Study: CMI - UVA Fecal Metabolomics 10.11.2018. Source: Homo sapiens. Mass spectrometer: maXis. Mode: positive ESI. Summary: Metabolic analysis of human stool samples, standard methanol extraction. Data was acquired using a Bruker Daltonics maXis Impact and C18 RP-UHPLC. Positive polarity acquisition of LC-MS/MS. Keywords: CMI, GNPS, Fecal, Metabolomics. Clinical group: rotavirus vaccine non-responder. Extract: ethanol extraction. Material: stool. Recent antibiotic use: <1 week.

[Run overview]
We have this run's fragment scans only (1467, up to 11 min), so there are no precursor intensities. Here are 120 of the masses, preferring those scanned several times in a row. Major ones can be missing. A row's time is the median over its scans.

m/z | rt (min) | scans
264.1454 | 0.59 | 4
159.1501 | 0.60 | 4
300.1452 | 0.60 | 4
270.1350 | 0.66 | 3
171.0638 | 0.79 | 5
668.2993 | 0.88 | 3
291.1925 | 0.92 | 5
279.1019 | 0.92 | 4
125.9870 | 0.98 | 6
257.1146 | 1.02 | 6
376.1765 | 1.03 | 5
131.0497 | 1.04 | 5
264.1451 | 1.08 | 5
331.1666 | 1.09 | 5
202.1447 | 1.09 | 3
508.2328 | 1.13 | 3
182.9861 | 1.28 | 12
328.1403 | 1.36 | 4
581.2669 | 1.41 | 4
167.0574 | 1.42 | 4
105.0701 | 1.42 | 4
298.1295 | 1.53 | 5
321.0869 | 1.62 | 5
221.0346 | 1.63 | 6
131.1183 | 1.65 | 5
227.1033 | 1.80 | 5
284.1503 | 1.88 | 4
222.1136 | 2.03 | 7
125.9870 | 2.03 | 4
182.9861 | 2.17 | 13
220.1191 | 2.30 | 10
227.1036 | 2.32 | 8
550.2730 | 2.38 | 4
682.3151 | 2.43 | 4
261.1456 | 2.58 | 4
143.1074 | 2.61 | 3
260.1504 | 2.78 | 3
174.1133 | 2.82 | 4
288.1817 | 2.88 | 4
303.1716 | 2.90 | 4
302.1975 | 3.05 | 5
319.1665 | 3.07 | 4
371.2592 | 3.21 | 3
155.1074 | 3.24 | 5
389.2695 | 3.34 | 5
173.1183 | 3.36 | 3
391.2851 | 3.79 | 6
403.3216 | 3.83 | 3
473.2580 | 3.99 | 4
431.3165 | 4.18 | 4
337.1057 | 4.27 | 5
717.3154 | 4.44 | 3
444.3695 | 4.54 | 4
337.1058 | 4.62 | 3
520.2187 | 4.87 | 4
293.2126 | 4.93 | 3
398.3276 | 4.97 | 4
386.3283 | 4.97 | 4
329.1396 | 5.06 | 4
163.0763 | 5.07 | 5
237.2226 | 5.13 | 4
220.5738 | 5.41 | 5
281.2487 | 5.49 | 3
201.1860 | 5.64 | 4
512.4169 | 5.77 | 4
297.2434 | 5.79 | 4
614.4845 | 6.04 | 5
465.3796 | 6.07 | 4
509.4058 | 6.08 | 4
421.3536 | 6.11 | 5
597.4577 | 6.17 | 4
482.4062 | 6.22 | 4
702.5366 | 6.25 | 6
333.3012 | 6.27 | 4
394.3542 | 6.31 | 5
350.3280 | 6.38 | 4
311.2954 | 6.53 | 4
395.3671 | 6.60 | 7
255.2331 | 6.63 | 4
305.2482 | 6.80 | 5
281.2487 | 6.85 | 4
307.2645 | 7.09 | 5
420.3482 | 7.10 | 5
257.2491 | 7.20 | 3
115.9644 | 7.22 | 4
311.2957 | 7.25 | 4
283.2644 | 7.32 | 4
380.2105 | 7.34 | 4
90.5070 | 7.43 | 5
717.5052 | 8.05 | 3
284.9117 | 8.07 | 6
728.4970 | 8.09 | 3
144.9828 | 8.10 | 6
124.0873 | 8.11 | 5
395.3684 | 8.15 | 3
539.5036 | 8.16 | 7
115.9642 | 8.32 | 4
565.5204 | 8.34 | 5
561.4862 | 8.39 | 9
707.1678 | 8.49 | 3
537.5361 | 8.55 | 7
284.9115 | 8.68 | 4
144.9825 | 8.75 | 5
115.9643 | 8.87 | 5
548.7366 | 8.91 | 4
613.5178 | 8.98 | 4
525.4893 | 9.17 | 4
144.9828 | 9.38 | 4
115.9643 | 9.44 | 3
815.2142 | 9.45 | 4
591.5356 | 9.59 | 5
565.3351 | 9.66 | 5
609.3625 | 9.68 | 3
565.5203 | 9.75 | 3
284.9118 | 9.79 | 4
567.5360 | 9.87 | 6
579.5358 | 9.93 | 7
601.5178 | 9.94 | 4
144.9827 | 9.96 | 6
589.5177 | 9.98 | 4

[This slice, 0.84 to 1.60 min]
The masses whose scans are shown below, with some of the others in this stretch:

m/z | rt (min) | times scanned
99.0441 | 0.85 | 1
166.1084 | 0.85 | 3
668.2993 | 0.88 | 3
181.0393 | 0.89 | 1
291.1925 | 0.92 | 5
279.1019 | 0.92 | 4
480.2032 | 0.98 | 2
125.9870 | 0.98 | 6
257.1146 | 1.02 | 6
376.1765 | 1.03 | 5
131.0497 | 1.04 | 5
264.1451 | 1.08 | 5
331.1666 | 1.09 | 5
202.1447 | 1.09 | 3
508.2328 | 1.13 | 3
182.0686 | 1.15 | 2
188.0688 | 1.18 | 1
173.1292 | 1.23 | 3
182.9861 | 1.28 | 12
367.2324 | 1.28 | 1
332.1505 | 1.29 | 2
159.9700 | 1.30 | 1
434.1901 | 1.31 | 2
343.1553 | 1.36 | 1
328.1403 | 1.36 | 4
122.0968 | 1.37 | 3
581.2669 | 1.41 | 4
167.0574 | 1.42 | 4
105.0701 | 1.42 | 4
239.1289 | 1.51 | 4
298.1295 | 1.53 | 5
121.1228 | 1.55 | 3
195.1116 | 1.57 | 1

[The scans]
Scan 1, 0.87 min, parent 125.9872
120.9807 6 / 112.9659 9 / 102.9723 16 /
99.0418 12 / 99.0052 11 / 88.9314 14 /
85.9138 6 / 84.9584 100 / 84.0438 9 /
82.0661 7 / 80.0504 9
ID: Likely calcium adduct ion: CaC3H4NO2+. Confidence 0.65.

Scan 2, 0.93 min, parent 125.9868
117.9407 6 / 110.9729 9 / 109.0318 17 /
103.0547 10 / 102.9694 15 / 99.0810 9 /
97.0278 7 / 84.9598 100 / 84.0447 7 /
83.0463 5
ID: Reads as inorganic or metal-containing ion. Confidence 0.80.

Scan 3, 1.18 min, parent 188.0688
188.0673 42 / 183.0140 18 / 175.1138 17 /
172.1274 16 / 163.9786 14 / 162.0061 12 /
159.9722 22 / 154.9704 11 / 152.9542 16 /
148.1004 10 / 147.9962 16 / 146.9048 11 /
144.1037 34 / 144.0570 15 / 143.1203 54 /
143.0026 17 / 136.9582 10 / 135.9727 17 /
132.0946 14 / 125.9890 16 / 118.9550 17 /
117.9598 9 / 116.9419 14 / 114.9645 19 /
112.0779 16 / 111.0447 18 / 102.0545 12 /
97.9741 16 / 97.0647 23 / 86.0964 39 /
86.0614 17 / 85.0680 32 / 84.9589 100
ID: The ion is C9H11NNaO2+. This ion alone may not settle the call. Much of the strong signal is not assigned to this ion.

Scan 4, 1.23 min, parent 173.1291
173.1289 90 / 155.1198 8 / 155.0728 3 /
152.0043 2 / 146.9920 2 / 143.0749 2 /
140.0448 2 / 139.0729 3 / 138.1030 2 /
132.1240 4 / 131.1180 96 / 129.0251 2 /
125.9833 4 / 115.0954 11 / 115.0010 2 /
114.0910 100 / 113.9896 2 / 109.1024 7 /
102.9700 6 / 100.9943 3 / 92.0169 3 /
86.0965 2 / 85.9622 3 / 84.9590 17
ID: [M+H]+ of C8H16N2O2, probably N-(4-acetamidobutyl)acetamide, CC(=O)NCCCCNC(C)=O. Confidence 0.73. Likely class: Carboxylic acids and derivatives. This scan alone may not settle the call.
Ranked candidates for C8H16N2O2 [M+H]+: 0.73 N-(4-acetamidobutyl)acetamide, CC(=O)NCCCCNC(C)=O | 0.27 none of these
Fragment ions: 114.0910 = C6H12NO+ | 131.1180 = C6H15N2O+ | 173.1289 = C8H17N2O2+ precursor

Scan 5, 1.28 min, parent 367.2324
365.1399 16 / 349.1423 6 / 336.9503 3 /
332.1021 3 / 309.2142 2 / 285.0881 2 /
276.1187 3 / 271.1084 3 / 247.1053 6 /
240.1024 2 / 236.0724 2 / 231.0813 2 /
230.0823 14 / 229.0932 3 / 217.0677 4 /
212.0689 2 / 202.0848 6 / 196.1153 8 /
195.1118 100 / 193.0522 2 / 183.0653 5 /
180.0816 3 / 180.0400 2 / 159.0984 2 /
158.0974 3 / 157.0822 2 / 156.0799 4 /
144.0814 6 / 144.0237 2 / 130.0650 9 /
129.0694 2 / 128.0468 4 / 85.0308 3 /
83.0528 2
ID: Appears at about the same time as scan 4, and the two masses fit one molecule, C8H16N2O2, as [M+H]+ there and [2M+Na]+ here. So this ion is probably C16H32N4NaO4+.
Fragment ions: 130.0650 = C9H8N+ | 144.0814 = C10H10N+ | 195.1118 = C8H16N2NaO2+

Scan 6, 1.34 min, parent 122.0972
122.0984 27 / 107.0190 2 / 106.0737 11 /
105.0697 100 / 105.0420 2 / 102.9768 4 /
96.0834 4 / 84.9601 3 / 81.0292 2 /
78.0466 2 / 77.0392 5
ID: The ion is C8H12N+. Confidence 1.00. Likely class: Benzene and substituted derivatives.
Fragment ions: 77.0392 = C6H5+ | 105.0697 = C8H9+

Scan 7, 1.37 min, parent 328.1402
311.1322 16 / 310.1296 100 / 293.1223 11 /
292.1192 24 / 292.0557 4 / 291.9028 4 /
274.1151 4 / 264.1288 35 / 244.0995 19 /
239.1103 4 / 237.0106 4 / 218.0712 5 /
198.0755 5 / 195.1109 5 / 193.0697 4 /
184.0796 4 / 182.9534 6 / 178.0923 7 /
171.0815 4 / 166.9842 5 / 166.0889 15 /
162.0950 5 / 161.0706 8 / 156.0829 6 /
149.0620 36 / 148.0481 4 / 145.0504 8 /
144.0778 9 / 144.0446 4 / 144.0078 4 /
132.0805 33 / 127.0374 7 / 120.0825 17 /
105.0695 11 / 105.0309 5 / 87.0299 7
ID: Likely formula C15H21NO7 ([M+H]+, ion C15H22NO7+). Confidence 0.98.
Ranked candidates for C15H21NO7 [M+H]+: 0.23 O=CC(NC(Cc1ccccc1)C(=O)O)C(O)C(O)C(O)CO | 0.77 none of these
Fragment ions: 105.0695 = C8H9+ | 132.0805 = C9H10N+ | 145.0504 = C6H9O4+ | 292.1192 = C15H18NO5+ | 310.1296 = C15H20NO6+

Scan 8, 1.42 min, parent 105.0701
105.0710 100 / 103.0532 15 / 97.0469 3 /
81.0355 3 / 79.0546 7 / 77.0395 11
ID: The ion is C8H9+.

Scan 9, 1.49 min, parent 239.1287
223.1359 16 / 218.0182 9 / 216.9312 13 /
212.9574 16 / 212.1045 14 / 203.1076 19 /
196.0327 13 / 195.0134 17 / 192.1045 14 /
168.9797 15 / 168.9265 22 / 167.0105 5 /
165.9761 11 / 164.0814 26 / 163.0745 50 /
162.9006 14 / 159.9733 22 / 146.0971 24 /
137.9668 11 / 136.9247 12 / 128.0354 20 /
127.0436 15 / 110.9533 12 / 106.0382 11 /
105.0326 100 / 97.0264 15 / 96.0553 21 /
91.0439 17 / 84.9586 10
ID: The ion is C13H19O4+. This scan alone may not settle the call. Much of the strong signal is not assigned to this ion.

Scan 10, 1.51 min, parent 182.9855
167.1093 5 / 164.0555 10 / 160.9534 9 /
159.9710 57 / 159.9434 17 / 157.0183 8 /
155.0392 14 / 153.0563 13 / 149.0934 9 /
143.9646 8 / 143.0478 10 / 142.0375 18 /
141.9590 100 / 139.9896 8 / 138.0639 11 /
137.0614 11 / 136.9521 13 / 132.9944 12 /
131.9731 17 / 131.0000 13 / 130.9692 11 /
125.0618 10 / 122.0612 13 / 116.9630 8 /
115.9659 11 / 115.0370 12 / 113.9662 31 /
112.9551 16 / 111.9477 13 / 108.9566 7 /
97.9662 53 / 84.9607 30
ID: Reads as inorganic or metal-containing ion. This scan alone may not settle the call. Confidence 0.78.

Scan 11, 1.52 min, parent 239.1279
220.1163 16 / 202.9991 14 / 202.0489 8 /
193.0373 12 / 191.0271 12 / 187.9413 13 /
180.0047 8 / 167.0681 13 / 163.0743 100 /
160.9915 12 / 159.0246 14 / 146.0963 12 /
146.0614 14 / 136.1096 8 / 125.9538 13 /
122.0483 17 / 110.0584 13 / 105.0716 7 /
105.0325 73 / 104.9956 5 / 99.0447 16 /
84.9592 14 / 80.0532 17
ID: Tentative composition C13H19O4+. This scan alone may not settle the call.

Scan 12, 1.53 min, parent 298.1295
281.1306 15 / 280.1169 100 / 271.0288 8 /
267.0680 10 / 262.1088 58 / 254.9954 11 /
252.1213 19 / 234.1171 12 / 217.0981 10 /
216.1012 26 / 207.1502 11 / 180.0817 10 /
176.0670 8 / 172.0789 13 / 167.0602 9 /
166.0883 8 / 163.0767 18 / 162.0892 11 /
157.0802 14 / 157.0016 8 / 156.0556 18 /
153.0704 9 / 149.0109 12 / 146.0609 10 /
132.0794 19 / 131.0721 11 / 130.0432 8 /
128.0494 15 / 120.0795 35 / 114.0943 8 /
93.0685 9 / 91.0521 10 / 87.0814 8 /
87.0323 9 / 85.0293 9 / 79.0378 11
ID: Tentative composition C14H20NO6+.

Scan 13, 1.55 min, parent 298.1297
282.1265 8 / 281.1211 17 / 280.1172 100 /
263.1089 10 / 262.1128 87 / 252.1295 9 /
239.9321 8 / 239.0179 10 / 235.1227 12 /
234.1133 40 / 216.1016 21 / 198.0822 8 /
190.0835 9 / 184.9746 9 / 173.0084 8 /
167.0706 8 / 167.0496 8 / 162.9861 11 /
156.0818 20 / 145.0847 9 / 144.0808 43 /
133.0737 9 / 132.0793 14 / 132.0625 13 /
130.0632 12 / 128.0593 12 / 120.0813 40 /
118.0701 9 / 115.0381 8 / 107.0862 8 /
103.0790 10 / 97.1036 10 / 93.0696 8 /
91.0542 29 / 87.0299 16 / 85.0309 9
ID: The ion is C14H20NO6+.

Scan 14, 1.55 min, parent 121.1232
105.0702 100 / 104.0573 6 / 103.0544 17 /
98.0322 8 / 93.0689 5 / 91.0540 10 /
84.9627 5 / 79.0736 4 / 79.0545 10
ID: Tentative composition C6H17O2+. This ion alone may not settle the call. Much of the strong signal is not assigned to this ion.

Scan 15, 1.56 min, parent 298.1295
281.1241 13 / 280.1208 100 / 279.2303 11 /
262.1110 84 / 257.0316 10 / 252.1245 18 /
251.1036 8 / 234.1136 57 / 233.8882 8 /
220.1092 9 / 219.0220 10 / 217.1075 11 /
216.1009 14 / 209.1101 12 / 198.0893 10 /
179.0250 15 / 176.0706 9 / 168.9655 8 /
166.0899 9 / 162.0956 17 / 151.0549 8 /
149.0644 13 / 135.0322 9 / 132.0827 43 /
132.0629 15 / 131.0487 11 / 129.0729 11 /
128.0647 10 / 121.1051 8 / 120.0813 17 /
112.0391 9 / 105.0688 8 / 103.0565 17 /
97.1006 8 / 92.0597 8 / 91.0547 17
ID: The ion is C14H20NO6+.

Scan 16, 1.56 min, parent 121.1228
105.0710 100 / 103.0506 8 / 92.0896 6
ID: Tentative composition C6H17O2+. This ion alone may not settle the call. Much of the strong signal is not assigned to this ion.

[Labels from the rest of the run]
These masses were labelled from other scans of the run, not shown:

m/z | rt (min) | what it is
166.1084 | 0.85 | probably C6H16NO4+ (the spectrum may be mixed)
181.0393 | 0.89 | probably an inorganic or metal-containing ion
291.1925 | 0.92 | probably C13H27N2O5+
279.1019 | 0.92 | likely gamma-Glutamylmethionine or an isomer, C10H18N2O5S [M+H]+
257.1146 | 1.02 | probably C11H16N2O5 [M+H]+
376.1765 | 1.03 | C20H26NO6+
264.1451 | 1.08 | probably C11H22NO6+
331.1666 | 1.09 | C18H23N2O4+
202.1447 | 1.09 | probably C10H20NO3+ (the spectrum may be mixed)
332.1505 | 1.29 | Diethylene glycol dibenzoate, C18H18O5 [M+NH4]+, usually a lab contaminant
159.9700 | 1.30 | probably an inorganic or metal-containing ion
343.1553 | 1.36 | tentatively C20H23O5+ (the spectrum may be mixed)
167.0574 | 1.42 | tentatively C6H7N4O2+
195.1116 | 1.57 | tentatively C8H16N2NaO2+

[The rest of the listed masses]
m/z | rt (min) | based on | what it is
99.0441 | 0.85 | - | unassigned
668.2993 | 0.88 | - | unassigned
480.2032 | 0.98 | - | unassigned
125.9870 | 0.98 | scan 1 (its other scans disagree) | probably a calcium adduct ion
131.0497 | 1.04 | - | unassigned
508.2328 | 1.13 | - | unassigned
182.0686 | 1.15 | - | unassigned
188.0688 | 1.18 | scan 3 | probably C9H11NNaO2+ (the spectrum may be mixed)
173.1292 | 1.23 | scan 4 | likely N-(4-acetamidobutyl)acetamide, C8H16N2O2 [M+H]+
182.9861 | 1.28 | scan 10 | probably an inorganic or metal-containing ion
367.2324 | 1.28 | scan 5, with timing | probably [2M+Na]+ of the molecule that gives 173.1292 (likely N-(4-acetamidobutyl)acetamide)
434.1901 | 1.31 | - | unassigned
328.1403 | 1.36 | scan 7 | probably C15H21NO7 [M+H]+
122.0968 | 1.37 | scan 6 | C8H12N+
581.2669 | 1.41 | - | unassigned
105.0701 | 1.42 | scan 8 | probably C8H9+
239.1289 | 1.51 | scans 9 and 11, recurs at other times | probably C13H19O4+ (the spectrum may be mixed) (perhaps background, or a peak's tail)
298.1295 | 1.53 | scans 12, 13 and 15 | tentatively C14H20NO6+
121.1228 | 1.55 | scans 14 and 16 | tentatively C6H17O2+ (the spectrum may be mixed)

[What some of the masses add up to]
- At 1.23 min, 2 masses probably come from one molecule, likely N-(4-acetamidobutyl)acetamide (C8H16N2O2): 173.1292 [M+H]+ and 367.2324 [2M+Na]+.